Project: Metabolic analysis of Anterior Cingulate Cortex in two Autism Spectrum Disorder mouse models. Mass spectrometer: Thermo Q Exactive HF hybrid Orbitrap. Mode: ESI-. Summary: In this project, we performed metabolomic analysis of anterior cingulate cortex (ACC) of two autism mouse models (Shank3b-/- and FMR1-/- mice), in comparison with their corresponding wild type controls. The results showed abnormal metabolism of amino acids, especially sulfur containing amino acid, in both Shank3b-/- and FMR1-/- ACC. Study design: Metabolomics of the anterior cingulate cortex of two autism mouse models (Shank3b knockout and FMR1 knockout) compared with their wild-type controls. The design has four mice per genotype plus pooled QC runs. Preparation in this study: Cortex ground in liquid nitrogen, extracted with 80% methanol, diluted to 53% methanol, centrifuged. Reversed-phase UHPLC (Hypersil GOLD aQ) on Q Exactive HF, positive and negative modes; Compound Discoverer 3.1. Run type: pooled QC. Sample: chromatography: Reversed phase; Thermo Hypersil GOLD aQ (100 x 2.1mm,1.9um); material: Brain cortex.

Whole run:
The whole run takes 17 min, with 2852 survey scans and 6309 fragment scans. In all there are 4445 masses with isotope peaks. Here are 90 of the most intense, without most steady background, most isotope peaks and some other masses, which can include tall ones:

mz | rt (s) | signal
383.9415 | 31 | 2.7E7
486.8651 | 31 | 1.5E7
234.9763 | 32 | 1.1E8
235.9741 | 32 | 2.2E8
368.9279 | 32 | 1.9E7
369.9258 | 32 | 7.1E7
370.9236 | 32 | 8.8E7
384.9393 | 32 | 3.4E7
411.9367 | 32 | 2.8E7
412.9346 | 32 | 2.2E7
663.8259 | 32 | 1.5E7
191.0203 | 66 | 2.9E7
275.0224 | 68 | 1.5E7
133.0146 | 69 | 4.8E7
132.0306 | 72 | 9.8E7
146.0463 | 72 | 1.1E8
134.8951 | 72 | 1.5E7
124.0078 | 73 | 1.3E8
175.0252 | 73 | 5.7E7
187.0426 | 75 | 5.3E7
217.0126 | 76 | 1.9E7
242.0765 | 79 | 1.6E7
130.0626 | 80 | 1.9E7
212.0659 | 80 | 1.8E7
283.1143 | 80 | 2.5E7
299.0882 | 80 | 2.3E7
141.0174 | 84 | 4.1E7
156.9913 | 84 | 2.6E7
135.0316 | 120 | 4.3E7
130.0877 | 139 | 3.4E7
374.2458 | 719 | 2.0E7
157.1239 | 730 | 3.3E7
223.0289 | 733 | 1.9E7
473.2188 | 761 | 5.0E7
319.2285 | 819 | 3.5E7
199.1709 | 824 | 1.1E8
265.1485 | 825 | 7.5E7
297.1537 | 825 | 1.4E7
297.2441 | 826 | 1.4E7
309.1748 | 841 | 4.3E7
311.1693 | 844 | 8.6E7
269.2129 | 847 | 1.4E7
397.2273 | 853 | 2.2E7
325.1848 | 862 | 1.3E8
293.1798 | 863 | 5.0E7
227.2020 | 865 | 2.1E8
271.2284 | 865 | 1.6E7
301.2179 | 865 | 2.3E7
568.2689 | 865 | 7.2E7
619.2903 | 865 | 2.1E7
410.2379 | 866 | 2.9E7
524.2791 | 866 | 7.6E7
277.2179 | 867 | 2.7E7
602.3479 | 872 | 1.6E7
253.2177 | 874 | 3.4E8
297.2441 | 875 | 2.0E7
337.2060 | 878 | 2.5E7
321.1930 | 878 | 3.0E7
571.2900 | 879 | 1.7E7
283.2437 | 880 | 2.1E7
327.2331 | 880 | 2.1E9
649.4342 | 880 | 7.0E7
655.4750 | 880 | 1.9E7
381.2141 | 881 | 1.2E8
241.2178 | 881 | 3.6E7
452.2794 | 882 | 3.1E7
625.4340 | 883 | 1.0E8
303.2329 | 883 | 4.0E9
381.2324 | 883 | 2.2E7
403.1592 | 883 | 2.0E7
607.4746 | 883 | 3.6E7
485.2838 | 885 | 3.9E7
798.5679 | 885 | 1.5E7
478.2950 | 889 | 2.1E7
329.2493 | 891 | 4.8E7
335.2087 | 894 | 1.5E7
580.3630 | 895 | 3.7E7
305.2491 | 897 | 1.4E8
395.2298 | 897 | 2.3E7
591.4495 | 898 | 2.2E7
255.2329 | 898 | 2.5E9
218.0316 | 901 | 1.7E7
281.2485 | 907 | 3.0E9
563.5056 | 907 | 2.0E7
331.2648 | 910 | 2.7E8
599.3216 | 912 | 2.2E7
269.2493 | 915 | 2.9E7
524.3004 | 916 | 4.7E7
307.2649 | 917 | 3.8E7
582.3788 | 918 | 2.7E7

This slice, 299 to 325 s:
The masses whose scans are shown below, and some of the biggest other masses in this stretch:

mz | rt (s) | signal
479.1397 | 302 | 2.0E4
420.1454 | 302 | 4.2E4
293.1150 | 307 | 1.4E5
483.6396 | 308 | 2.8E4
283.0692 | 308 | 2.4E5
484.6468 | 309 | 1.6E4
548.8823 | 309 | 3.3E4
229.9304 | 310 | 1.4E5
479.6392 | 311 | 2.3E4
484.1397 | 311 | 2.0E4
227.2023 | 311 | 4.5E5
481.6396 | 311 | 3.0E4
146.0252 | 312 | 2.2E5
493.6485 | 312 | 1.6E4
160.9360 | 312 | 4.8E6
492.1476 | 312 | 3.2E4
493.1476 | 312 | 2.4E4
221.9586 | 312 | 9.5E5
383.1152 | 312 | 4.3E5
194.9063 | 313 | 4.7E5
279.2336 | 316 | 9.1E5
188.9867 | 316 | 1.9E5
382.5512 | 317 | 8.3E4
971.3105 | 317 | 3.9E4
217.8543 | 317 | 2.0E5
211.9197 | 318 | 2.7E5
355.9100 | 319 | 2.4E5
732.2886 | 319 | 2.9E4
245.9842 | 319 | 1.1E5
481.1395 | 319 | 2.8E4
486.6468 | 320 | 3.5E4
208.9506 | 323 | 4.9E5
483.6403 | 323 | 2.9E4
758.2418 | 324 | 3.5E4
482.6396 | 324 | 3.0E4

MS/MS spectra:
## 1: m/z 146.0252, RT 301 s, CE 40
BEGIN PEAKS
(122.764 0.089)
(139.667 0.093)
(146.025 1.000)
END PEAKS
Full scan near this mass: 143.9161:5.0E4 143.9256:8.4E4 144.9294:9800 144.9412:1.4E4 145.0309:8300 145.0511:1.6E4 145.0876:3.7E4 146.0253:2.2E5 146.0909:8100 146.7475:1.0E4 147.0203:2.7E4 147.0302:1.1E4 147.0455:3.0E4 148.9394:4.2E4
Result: Best ion formula, uncertain: C8H4NO2-. This scan alone may not settle the call.

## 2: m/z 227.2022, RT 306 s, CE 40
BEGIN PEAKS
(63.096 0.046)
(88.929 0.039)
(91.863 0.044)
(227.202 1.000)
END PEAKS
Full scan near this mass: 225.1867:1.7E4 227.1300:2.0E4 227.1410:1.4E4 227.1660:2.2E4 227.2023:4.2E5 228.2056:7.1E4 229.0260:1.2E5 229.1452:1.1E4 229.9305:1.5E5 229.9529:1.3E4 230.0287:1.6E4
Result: Composition C14H27O2-; not identified further.

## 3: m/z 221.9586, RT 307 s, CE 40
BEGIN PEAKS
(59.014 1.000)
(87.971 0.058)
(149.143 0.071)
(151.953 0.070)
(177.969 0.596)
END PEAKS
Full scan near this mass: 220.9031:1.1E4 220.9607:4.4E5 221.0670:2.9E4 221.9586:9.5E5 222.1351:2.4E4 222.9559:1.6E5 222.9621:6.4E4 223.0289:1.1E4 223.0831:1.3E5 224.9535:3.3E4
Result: Losses from the precursor: CO2 to 177.969. No formula scored well. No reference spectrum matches.

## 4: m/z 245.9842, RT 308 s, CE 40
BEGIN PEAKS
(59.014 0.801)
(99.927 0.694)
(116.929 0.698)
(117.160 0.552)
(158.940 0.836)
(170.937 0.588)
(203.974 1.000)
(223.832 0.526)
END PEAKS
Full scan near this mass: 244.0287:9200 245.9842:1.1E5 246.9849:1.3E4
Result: Likely inorganic or metal-containing ion. (p = 0.80)

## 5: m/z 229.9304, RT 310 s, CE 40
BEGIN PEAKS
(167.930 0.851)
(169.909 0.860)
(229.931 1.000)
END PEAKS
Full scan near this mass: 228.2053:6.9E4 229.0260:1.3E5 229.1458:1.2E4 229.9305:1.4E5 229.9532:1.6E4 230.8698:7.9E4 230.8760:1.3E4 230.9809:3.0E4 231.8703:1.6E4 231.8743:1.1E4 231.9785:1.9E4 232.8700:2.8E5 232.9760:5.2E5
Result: Likely inorganic or metal-containing ion. This scan alone may not settle the call. (p = 0.78)

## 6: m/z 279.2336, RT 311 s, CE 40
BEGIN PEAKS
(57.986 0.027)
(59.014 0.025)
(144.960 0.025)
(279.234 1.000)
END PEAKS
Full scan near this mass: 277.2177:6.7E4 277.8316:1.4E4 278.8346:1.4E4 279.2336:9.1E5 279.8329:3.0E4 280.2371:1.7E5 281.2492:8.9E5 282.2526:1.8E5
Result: Best ion formula, uncertain: C18H31O2-.

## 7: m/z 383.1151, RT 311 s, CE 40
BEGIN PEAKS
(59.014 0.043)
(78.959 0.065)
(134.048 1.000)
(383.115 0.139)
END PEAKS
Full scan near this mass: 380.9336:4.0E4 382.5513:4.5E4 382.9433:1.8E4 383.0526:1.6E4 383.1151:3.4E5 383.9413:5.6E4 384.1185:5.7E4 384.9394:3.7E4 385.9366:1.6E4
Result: Best structure, with high confidence: S-adenosylhomocysteine, Nc1ncnc2c1ncn2C1OC(CSCCC(N)C(=O)O)C(O)C1O (C14H20N6O5S, [M-H]-). (p = 0.93). Likely class: 5'-deoxyribonucleosides.
Peak assignments: 59.014 C2H3O2- acetate or sugar cross-ring ion; 134.048 C5H4N5- deprotonated adenine; 383.115 C14H19N6O5S- (precursor)
Chance of each structure for C14H20N6O5S [M-H]-: 93% S-adenosylhomocysteine, Nc1ncnc2c1ncn2C1OC(CSCCC(N)C(=O)O)C(O)C1O; 7% something else

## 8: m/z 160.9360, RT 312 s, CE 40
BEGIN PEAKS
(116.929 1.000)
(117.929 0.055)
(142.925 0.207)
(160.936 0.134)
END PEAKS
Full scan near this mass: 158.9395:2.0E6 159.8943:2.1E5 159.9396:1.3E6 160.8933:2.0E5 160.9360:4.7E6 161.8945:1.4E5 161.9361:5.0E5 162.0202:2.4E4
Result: Likely inorganic or metal-containing ion. (p = 0.80)

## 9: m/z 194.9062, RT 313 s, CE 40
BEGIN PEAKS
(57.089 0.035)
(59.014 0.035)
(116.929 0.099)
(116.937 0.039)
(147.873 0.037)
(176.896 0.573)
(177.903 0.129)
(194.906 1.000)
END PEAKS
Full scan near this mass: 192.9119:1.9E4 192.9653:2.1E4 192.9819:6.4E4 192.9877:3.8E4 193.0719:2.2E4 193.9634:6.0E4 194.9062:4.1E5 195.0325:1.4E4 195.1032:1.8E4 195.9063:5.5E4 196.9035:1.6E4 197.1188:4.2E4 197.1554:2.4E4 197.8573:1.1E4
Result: Likely inorganic or metal-containing ion. (p = 0.80)

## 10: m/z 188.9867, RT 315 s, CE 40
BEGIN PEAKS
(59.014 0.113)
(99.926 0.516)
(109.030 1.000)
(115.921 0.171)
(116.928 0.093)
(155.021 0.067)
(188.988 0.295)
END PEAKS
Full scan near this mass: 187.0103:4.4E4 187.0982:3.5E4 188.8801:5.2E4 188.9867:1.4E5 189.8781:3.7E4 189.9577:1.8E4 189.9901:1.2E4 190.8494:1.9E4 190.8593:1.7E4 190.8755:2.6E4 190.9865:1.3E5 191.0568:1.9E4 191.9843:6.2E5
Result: C6H5O5S-; most likely C6H6O5S as [M-H]-. No structure assigned. (p = 0.93).
Peak assignments: 59.014 C2H3O2- (loss of C4H2O3S); 109.030 C6H5O2- (loss of SO3); 188.988 C6H5O5S- (precursor)
Chance of each structure for C6H6O5S [M-H]-: 13% Pyrocatechol sulfate, O=S(=O)(O)Oc1ccccc1O; 4% Quinol sulfate, O=S(=O)(O)Oc1ccc(O)cc1; 3% resorcinol sulfate, O=S(=O)(O)Oc1cccc(O)c1; 80% something else

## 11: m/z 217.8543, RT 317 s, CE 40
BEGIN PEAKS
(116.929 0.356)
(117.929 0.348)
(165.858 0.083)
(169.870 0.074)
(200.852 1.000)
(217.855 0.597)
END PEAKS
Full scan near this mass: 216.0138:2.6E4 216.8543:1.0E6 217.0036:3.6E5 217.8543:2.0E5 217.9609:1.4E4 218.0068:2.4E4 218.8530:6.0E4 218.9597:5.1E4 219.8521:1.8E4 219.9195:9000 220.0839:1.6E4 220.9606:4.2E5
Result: Likely inorganic or metal-containing ion. (p = 0.80)

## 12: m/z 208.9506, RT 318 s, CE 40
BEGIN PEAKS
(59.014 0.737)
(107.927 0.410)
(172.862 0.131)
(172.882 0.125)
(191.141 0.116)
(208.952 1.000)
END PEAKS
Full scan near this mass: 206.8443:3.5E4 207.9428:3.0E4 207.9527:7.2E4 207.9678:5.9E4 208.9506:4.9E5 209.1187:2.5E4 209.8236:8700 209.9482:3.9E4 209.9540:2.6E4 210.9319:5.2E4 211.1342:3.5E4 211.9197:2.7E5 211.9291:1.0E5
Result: Likely inorganic or metal-containing ion. This scan alone may not settle the call. (p = 0.78)

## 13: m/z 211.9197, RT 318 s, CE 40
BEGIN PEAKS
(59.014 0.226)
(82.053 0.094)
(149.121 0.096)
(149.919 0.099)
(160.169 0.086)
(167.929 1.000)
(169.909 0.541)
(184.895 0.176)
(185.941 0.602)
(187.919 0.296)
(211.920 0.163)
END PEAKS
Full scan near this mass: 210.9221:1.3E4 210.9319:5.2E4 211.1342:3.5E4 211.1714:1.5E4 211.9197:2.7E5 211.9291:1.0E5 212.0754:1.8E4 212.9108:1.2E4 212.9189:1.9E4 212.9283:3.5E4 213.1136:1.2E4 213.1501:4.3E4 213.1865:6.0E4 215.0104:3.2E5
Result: Likely inorganic or metal-containing ion. (p = 0.80)

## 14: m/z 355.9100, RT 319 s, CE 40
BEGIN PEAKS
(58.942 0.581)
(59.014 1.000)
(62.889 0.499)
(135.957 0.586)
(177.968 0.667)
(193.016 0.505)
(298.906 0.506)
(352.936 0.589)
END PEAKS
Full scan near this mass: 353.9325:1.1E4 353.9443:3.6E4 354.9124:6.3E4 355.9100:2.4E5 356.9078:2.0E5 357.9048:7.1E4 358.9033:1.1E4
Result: Likely inorganic or metal-containing ion. (p = 0.65)

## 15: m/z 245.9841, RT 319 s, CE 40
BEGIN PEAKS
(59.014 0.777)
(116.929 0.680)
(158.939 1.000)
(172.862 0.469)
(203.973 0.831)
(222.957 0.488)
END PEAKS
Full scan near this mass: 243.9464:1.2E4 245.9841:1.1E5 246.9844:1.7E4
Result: Likely inorganic or metal-containing ion. (p = 0.80)

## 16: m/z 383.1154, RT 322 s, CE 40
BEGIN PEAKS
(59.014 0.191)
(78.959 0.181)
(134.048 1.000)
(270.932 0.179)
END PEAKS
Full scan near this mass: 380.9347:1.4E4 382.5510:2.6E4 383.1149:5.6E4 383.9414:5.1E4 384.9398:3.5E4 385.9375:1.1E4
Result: Likely S-adenosylhomocysteine, Nc1ncnc2c1ncn2C1OC(CSCCC(N)C(=O)O)C(O)C1O (C14H20N6O5S, [M-H]-). (p = 0.78).
Peak assignments: 59.014 C2H3O2- acetate or sugar cross-ring ion; 134.048 C5H4N5- deprotonated adenine
Chance of each structure for C14H20N6O5S [M-H]-: 78% S-adenosylhomocysteine, Nc1ncnc2c1ncn2C1OC(CSCCC(N)C(=O)O)C(O)C1O; 22% something else

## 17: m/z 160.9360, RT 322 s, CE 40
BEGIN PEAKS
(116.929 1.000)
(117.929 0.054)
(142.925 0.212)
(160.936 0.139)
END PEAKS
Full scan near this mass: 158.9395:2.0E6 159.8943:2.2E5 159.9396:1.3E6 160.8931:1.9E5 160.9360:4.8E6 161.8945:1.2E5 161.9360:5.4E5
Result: Likely inorganic or metal-containing ion. (p = 0.80)

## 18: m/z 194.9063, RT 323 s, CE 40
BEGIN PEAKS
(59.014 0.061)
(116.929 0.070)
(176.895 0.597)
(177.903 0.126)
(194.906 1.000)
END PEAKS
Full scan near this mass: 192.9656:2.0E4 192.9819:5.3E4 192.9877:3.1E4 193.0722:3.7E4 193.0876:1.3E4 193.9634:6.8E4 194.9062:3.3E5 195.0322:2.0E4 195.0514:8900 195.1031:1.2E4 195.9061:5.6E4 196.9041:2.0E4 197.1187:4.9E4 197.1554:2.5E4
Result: Likely inorganic or metal-containing ion. (p = 0.80)

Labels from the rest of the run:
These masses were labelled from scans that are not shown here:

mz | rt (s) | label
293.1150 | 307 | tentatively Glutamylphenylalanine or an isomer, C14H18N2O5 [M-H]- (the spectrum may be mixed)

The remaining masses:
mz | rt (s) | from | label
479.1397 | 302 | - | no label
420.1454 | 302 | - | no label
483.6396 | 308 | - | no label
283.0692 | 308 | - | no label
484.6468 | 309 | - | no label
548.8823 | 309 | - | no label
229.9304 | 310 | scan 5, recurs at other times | probably an inorganic or metal-containing ion (perhaps background, or a peak's tail)
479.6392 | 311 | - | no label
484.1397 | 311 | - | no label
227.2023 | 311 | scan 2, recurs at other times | probably C14H27O2- (perhaps background, or a peak's tail)
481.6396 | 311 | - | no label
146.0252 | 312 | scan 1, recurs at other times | tentatively C8H4NO2- (perhaps background, or a peak's tail)
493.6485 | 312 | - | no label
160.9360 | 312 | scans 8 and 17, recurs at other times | probably an inorganic or metal-containing ion (perhaps background, or a peak's tail)
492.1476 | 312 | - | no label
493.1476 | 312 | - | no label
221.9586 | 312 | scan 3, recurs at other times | no label (perhaps background, or a peak's tail)
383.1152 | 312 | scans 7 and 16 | S-adenosylhomocysteine, C14H20N6O5S [M-H]-
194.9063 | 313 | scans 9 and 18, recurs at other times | probably an inorganic or metal-containing ion (perhaps background, or a peak's tail)
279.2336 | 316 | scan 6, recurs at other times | tentatively C18H31O2- (perhaps background, or a peak's tail)
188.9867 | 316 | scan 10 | probably C6H6O5S [M-H]-
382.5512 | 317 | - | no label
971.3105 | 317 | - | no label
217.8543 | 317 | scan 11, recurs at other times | probably an inorganic or metal-containing ion (perhaps background, or a peak's tail)
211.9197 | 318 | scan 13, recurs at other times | probably an inorganic or metal-containing ion (perhaps background, or a peak's tail)
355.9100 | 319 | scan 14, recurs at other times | probably an inorganic or metal-containing ion (perhaps background, or a peak's tail)
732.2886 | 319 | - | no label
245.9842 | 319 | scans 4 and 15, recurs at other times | probably an inorganic or metal-containing ion (perhaps background, or a peak's tail)
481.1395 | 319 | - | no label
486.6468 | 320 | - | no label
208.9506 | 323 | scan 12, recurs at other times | probably an inorganic or metal-containing ion (perhaps background, or a peak's tail)
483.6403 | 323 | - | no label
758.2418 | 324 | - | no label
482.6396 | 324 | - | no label